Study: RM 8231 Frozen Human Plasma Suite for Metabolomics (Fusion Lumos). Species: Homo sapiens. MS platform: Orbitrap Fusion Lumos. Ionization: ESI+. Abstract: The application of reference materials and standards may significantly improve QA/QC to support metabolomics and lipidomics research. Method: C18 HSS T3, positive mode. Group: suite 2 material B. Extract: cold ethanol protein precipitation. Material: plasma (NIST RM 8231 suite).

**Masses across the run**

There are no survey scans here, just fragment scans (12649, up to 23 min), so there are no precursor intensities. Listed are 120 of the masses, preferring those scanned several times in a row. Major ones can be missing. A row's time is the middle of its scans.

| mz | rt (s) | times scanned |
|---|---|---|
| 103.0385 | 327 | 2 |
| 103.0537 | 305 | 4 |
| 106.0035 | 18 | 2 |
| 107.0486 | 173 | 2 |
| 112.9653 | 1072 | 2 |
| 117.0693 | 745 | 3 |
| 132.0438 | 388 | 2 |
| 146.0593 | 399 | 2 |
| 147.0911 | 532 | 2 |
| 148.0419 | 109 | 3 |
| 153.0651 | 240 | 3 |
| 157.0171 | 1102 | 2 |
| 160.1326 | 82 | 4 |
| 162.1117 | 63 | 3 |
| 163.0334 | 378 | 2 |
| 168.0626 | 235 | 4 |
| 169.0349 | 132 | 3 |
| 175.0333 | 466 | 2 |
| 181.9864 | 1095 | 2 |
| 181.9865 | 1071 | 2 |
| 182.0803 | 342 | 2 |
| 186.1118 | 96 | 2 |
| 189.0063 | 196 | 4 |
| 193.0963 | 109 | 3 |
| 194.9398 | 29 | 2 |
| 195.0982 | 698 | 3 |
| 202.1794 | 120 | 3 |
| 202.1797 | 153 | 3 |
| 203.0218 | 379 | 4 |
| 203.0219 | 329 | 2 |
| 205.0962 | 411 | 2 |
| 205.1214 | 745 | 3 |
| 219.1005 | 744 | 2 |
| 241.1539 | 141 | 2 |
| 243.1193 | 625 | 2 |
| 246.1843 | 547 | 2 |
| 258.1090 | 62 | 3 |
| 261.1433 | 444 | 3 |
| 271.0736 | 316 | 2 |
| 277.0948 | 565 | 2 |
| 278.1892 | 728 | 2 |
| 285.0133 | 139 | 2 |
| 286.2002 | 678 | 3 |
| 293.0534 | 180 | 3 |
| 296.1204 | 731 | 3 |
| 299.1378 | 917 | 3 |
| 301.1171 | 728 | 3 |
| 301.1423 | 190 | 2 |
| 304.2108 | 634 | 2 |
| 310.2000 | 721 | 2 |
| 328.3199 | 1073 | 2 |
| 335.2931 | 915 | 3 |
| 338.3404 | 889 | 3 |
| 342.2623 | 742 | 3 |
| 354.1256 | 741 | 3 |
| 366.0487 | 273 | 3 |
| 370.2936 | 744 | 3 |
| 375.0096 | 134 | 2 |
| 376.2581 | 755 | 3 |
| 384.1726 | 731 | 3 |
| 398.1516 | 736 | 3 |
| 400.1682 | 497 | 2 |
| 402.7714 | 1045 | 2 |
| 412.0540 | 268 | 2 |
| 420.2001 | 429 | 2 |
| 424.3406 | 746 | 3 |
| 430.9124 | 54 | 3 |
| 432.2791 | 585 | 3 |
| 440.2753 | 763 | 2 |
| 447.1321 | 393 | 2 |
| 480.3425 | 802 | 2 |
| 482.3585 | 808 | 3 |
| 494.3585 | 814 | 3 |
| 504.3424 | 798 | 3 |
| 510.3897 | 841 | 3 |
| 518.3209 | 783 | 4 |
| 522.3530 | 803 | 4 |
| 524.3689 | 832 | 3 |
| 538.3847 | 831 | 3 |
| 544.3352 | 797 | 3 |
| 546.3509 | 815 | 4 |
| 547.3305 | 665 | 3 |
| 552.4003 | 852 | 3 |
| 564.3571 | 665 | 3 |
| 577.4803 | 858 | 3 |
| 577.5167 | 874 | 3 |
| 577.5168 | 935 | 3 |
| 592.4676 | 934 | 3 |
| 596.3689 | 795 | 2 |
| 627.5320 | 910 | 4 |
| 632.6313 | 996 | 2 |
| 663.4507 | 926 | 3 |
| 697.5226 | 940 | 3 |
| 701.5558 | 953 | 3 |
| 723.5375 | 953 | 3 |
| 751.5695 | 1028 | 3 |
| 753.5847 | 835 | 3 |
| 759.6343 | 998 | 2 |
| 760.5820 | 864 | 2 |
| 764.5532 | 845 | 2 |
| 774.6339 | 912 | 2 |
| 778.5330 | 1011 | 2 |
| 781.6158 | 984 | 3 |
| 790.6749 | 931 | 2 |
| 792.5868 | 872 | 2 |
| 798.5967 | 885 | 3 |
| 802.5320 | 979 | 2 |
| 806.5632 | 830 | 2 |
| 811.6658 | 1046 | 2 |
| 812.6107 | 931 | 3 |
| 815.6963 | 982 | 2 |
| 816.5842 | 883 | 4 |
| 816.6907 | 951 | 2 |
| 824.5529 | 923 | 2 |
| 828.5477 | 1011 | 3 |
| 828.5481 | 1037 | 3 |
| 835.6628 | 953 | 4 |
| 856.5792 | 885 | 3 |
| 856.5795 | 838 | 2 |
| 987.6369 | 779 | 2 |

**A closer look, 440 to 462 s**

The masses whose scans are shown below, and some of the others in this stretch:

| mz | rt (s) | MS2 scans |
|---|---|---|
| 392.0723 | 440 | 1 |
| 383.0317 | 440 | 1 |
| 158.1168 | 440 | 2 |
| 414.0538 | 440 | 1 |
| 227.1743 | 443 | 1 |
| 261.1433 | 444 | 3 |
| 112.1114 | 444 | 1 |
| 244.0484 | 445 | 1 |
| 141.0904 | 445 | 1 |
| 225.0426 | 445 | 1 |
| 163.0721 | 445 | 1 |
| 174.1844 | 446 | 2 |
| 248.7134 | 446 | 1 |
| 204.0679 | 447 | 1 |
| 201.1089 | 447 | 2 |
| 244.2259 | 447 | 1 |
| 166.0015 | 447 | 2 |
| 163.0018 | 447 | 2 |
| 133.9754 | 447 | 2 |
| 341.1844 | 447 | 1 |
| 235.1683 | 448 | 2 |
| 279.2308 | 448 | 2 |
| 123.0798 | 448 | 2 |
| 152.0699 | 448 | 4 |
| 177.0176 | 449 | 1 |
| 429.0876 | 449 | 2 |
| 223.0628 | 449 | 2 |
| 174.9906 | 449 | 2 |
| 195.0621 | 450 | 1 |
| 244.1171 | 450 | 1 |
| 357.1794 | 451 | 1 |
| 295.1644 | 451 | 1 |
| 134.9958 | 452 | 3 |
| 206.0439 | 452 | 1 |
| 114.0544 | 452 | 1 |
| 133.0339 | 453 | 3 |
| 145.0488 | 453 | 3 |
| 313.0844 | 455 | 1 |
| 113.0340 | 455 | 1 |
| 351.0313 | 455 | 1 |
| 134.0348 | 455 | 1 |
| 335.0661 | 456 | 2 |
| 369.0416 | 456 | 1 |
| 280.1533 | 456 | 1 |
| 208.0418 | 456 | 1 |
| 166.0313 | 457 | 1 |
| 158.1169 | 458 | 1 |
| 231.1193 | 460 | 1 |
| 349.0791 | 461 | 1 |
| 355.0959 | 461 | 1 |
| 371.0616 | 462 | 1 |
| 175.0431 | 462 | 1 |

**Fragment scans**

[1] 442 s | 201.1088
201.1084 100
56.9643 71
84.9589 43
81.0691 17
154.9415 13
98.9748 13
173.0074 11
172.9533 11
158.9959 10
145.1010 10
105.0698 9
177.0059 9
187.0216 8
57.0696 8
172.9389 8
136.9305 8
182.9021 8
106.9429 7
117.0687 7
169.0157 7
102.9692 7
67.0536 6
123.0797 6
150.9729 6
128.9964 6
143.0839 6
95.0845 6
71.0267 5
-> Low-mass fragments fit 57.0696 C4H9+.

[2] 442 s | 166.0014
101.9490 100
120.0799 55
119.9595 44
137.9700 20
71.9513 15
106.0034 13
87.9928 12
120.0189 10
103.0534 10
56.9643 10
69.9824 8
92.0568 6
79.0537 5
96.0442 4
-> Precursor loses C2H4 to 137.9700, C2H6O to 119.9595.

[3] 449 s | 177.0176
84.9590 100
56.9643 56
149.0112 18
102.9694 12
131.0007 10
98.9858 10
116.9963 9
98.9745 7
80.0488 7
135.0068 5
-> Reads as calcium adduct ion (CaC4H8N3ONa+).

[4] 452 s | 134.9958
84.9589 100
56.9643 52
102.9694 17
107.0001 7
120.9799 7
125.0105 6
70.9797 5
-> Reads as calcium adduct ion (CaC2H7O4+).

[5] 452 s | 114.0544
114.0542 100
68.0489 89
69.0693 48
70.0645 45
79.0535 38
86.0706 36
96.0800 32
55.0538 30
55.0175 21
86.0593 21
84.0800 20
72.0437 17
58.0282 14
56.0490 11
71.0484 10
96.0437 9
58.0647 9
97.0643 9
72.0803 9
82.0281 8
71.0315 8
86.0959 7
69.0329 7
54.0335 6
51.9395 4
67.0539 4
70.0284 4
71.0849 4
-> C5H8NO2+; most likely C5H7NO2 as [M+H]+. No structure assigned.
Peaks:
  m/z 114.0542 C5H8NO2+ (precursor)
  m/z 96.0437 C5H6NO+ (loss of H2O)
  m/z 86.0593 C4H8NO+ (loss of CO)
  m/z 82.0281 C4H4NO+ (loss of CH4O)
  m/z 72.0437 C3H6NO+ (loss of C2H2O)
  m/z 71.0484 C4H7O+ (loss of HNCO)
  m/z 70.0645 C4H8N+ (loss of CO2)
  m/z 70.0284 C3H4NO+ (loss of C2H4O)
  m/z 69.0329 C4H5O+ (loss of CH3NO)
  m/z 68.0489 C4H6N+ (loss of CH2O2)
  m/z 58.0647 C3H8N+ (loss of C2O2)
  m/z 58.0282 C2H4NO+ (loss of C3H4O)
  m/z 56.0490 C3H6N+ (loss of C2H2O2)
  m/z 55.0538 C4H7+ (loss of CHNO2)
  m/z 55.0175 C3H3O+ (loss of C2H5NO)
  m/z 54.0335 C3H4N+ (loss of C2H4O2)

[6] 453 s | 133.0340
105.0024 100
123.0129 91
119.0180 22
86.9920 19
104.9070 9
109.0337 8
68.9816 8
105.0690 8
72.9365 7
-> Reads as magnesium adduct ion (MgC3H9O4+).

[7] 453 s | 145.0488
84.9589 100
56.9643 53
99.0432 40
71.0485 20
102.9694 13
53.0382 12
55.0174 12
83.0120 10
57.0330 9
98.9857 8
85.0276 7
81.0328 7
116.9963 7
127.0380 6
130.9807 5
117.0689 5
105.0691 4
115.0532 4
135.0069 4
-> The ion is C6H9O4+. Much of the strong signal is not assigned to this ion.

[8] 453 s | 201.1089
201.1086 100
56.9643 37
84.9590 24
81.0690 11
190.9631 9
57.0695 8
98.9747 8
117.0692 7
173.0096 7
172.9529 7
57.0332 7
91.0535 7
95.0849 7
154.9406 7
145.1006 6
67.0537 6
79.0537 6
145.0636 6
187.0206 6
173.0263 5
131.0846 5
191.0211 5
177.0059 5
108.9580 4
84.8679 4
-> Low-mass fragments fit 57.0695 C4H9+.

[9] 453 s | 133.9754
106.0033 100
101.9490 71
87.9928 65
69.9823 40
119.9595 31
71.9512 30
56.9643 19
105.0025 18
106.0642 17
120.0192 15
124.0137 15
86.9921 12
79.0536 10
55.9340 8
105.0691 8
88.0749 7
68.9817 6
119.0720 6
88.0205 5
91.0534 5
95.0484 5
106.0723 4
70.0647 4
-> Precursor loses CH4O to 101.9490.

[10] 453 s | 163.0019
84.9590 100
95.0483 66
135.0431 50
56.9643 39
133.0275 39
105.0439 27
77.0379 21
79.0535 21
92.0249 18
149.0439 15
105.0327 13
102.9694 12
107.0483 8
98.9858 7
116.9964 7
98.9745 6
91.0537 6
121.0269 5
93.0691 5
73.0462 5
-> Reads as calcium adduct ion (CaC2H7N2O4+).

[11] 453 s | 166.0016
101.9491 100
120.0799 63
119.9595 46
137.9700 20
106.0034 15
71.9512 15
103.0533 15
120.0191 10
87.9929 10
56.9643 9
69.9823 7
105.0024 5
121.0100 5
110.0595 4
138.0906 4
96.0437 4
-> Precursor loses C2H4 to 137.9700, C2H6O to 119.9595.

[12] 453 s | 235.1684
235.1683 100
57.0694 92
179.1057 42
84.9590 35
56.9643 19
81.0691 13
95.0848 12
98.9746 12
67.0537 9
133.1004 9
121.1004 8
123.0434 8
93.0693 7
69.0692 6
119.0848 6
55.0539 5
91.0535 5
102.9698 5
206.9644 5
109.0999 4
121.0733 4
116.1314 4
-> Tentatively 3,5-Ditert-butyl-4-hydroxybenzaldehyde, CC(C)(C)c1cc(C=O)cc(C(C)(C)C)c1O or a related isomer (C15H22O2, [M+H]+).
Chance of each structure for C15H22O2 [M+H]+:
  0.36 3,5-Ditert-butyl-4-hydroxybenzaldehyde, CC(C)(C)c1cc(C=O)cc(C(C)(C)C)c1O
  0.12 3,5-Di-tert-butylsalicylaldehyde, CC(C)(C)c1cc(C=O)c(O)c(C(C)(C)C)c1
  0.52 something else
Peaks:
  m/z 235.1683 C15H23O2+ (precursor)
  m/z 179.1057 C11H15O2+ (loss of C4H8)
  m/z 133.1004 C10H13+
  m/z 123.0434 C7H7O2+
  m/z 121.1004 C9H13+
  m/z 119.0848 C9H11+
  m/z 109.0999 C8H13+
  m/z 95.0848 C7H11+
  m/z 93.0693 C7H9+
  m/z 91.0535 C7H7+
  m/z 81.0691 C6H9+
  m/z 69.0692 C5H9+
  m/z 67.0537 C5H7+
  m/z 57.0694 C4H9+
  m/z 55.0539 C4H7+

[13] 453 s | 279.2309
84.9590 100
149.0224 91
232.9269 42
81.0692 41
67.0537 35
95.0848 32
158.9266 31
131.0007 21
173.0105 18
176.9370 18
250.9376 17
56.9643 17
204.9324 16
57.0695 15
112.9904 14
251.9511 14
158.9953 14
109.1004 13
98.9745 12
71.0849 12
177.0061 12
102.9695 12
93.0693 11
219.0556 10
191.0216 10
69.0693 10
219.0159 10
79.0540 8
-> Best ion formula, uncertain: C18H31O2+. Much of the strong signal is not assigned to this ion.

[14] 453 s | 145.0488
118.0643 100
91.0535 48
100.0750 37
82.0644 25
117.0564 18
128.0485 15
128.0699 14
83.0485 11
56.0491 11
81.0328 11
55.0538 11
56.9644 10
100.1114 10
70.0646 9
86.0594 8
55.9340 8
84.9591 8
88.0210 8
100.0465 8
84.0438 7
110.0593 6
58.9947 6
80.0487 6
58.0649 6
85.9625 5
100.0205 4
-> Best ion formula, uncertain: C6H9O4+. Much of the strong signal is not assigned to this ion.

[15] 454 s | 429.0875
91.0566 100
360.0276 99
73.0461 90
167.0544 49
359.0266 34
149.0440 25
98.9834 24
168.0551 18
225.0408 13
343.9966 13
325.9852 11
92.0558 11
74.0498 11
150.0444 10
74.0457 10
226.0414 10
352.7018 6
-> Likely siloxane background ion. A better scan would help confirm this.

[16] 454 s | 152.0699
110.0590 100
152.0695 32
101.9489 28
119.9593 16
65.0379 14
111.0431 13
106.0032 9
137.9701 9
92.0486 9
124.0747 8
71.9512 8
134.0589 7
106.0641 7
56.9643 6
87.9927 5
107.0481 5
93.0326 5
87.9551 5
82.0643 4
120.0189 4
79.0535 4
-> C8H10NO2+; most likely C8H9NO2 as [M+H]+. No structure assigned.
Chance of each structure for C8H9NO2 [M+H]+:
  0.36 Acetaminophen, CC(=O)Nc1ccc(O)cc1
  0.64 something else
Peaks:
  m/z 152.0695 C8H10NO2+ (precursor)
  m/z 134.0589 C8H8NO+ (loss of H2O)
  m/z 124.0747 C7H10NO+ (loss of CO)
  m/z 111.0431 C6H7O2+ (loss of C2H3N)
  m/z 110.0590 C6H8NO+ (loss of C2H2O)
  m/z 107.0481 C7H7O+ (loss of CH3NO)
  m/z 106.0641 C7H8N+ (loss of CH2O2)
  m/z 93.0326 C6H5O+ (loss of C2H5NO)
  m/z 92.0486 C6H6N+ (loss of C2H4O2)
  m/z 82.0643 C5H8N+ (loss of C3H2O2)
  m/z 79.0535 C6H7+ (loss of C2H3NO2)
  m/z 65.0379 C5H5+ (loss of C3H5NO2)

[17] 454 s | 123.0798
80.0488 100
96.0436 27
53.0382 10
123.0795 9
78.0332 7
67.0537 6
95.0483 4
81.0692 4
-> Best ion formula, uncertain: C8H11O+. This ion alone may not settle the call. Much of the strong signal is not assigned to this ion.

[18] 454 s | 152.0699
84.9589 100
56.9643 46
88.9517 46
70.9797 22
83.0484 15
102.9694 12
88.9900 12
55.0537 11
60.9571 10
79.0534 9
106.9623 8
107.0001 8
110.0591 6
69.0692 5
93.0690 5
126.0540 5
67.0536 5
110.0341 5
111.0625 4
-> Best ion formula, uncertain: C8H10NO2+. Much of the strong signal is not assigned to this ion.

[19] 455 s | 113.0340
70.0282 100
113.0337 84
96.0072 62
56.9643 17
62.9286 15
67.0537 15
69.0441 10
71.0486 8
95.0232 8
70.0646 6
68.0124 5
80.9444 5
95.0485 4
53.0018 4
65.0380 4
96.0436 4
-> Tentatively Uracil, O=c1cc[nH]c(=O)[nH]1 (C4H4N2O2, [M+H]+).
Chance of each structure for C4H4N2O2 [M+H]+:
  0.60 Uracil, O=c1cc[nH]c(=O)[nH]1
  0.40 something else
Peaks:
  m/z 113.0337 C4H5N2O2+ (precursor)
  m/z 96.0072 C4H2NO2+ (loss of NH3)
  m/z 95.0232 C4H3N2O+ (loss of H2O)
  m/z 70.0282 C3H4NO+ (loss of HNCO)
  m/z 69.0441 C3H5N2+ (loss of CO2)
  m/z 68.0124 C3H2NO+ (loss of CH3NO)
  m/z 53.0018 C3HO+ (loss of CH4N2O)

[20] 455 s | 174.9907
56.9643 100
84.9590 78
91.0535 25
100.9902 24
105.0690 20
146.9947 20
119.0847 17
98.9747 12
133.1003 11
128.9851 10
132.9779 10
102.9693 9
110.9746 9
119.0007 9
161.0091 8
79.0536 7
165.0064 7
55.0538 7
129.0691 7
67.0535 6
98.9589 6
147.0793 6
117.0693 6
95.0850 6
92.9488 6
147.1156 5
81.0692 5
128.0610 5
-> Precursor loses CO to 146.9947, CH2O2 to 128.9851, C2H2O3 to 100.9902.

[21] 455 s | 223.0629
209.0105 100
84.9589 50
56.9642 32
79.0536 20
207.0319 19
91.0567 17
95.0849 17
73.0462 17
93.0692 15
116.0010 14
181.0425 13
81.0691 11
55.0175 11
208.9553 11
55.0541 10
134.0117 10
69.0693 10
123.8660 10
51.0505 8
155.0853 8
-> Low-mass fragments fit 95.0849 C7H11+, 93.0692 C7H9+, 81.0691 C6H9+, 79.0536 C6H7+, 69.0693 C5H9+, 55.0541 C4H7+, 55.0175 C3H3O+.

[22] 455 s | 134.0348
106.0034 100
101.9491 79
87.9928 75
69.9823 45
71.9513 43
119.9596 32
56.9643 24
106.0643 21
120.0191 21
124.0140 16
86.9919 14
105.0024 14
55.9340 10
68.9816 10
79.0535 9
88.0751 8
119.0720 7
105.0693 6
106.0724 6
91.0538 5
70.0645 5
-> Precursor loses C2H4 to 106.0034, C2H6O to 87.9928. Low-mass fragments fit 79.0535 C6H7+.

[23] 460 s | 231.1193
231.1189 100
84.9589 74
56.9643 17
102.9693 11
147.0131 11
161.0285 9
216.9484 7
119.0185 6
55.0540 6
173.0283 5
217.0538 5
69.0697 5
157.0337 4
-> Low-mass fragments fit 69.0697 C5H9+, 55.0540 C4H7+.

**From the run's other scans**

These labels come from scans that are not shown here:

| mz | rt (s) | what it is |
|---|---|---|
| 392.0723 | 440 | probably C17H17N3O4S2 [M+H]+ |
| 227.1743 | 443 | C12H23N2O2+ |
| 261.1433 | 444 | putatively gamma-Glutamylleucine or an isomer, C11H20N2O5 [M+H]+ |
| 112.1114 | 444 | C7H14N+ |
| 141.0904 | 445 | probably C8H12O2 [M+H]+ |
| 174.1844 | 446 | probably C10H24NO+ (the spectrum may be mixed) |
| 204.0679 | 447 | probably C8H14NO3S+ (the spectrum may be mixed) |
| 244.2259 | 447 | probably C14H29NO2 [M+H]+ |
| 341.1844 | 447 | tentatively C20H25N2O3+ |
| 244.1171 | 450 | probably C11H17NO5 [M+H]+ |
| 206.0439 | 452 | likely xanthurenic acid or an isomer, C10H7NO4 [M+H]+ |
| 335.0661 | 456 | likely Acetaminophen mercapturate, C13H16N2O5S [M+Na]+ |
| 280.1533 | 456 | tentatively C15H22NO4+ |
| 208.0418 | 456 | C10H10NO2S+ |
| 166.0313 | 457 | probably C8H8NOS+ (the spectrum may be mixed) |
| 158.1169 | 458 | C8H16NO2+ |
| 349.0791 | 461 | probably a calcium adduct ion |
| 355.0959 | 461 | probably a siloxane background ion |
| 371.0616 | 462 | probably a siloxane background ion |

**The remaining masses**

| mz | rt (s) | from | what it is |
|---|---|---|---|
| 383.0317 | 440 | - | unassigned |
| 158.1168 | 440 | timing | probably [M+NH4]+ of the molecule that gives 141.0904 (C8H12O2) |
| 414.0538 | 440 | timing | probably [M+Na]+ of the molecule that gives 392.0723 (C17H17N3O4S2) |
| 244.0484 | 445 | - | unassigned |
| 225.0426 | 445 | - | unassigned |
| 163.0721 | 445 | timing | probably [M+Na]+ of the molecule that gives 141.0904 (C8H12O2) |
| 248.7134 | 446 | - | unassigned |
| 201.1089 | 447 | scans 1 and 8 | unassigned |
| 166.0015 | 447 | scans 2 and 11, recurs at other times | unassigned (perhaps background, or a peak's tail) |
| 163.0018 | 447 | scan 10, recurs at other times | probably a calcium adduct ion (perhaps background, or a peak's tail) |
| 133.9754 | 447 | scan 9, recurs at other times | unassigned (perhaps background, or a peak's tail) |
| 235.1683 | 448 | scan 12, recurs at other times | tentatively 3,5-Ditert-butyl-4-hydroxybenzaldehyde or an isomer, C15H22O2 [M+H]+, usually a lab contaminant (perhaps background, or a peak's tail) |
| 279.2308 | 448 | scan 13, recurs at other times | tentatively C18H31O2+ (the spectrum may be mixed) (perhaps background, or a peak's tail) |
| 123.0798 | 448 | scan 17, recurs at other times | tentatively C8H11O+ (the spectrum may be mixed) (perhaps background, or a peak's tail) |
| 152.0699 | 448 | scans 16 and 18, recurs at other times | probably C8H9NO2 [M+H]+ (perhaps background, or a peak's tail) |
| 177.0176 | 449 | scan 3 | probably a calcium adduct ion |
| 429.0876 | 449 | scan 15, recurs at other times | probably a siloxane background ion (perhaps background, or a peak's tail) |
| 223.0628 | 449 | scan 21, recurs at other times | unassigned (perhaps background, or a peak's tail) |
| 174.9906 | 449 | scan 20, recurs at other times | unassigned (perhaps background, or a peak's tail) |
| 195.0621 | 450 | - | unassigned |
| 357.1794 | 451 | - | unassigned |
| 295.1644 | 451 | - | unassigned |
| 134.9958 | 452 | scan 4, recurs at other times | probably a calcium adduct ion (perhaps background, or a peak's tail) |
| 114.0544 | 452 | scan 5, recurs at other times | probably C5H7NO2 [M+H]+ (perhaps background, or a peak's tail) |
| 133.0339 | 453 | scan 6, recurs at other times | probably a magnesium adduct ion (perhaps background, or a peak's tail) |
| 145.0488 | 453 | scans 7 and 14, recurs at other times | probably C6H9O4+ (the spectrum may be mixed) (perhaps background, or a peak's tail) |
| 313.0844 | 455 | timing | probably [M+H]+ of the molecule that gives 335.0661 (likely Acetaminophen mercapturate) |
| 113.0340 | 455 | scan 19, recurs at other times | tentatively Uracil, C4H4N2O2 [M+H]+ (perhaps background, or a peak's tail) |
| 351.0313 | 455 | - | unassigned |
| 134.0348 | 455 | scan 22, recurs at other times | unassigned (perhaps background, or a peak's tail) |
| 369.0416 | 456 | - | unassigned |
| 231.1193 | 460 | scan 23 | unassigned |
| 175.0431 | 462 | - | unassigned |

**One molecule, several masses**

- At 440 s, 2 masses probably come from one molecule, C17H17N3O4S2: 392.0723 [M+H]+ and 414.0538 [M+Na]+.
- At 445 s, 3 masses probably come from one molecule, C8H12O2: 141.0904 [M+H]+, 163.0721 [M+Na]+ and 158.1168 [M+NH4]+.
- At 456 s, 2 masses probably come from one molecule, likely Acetaminophen mercapturate (C13H16N2O5S): 335.0661 [M+Na]+ and 313.0844 [M+H]+.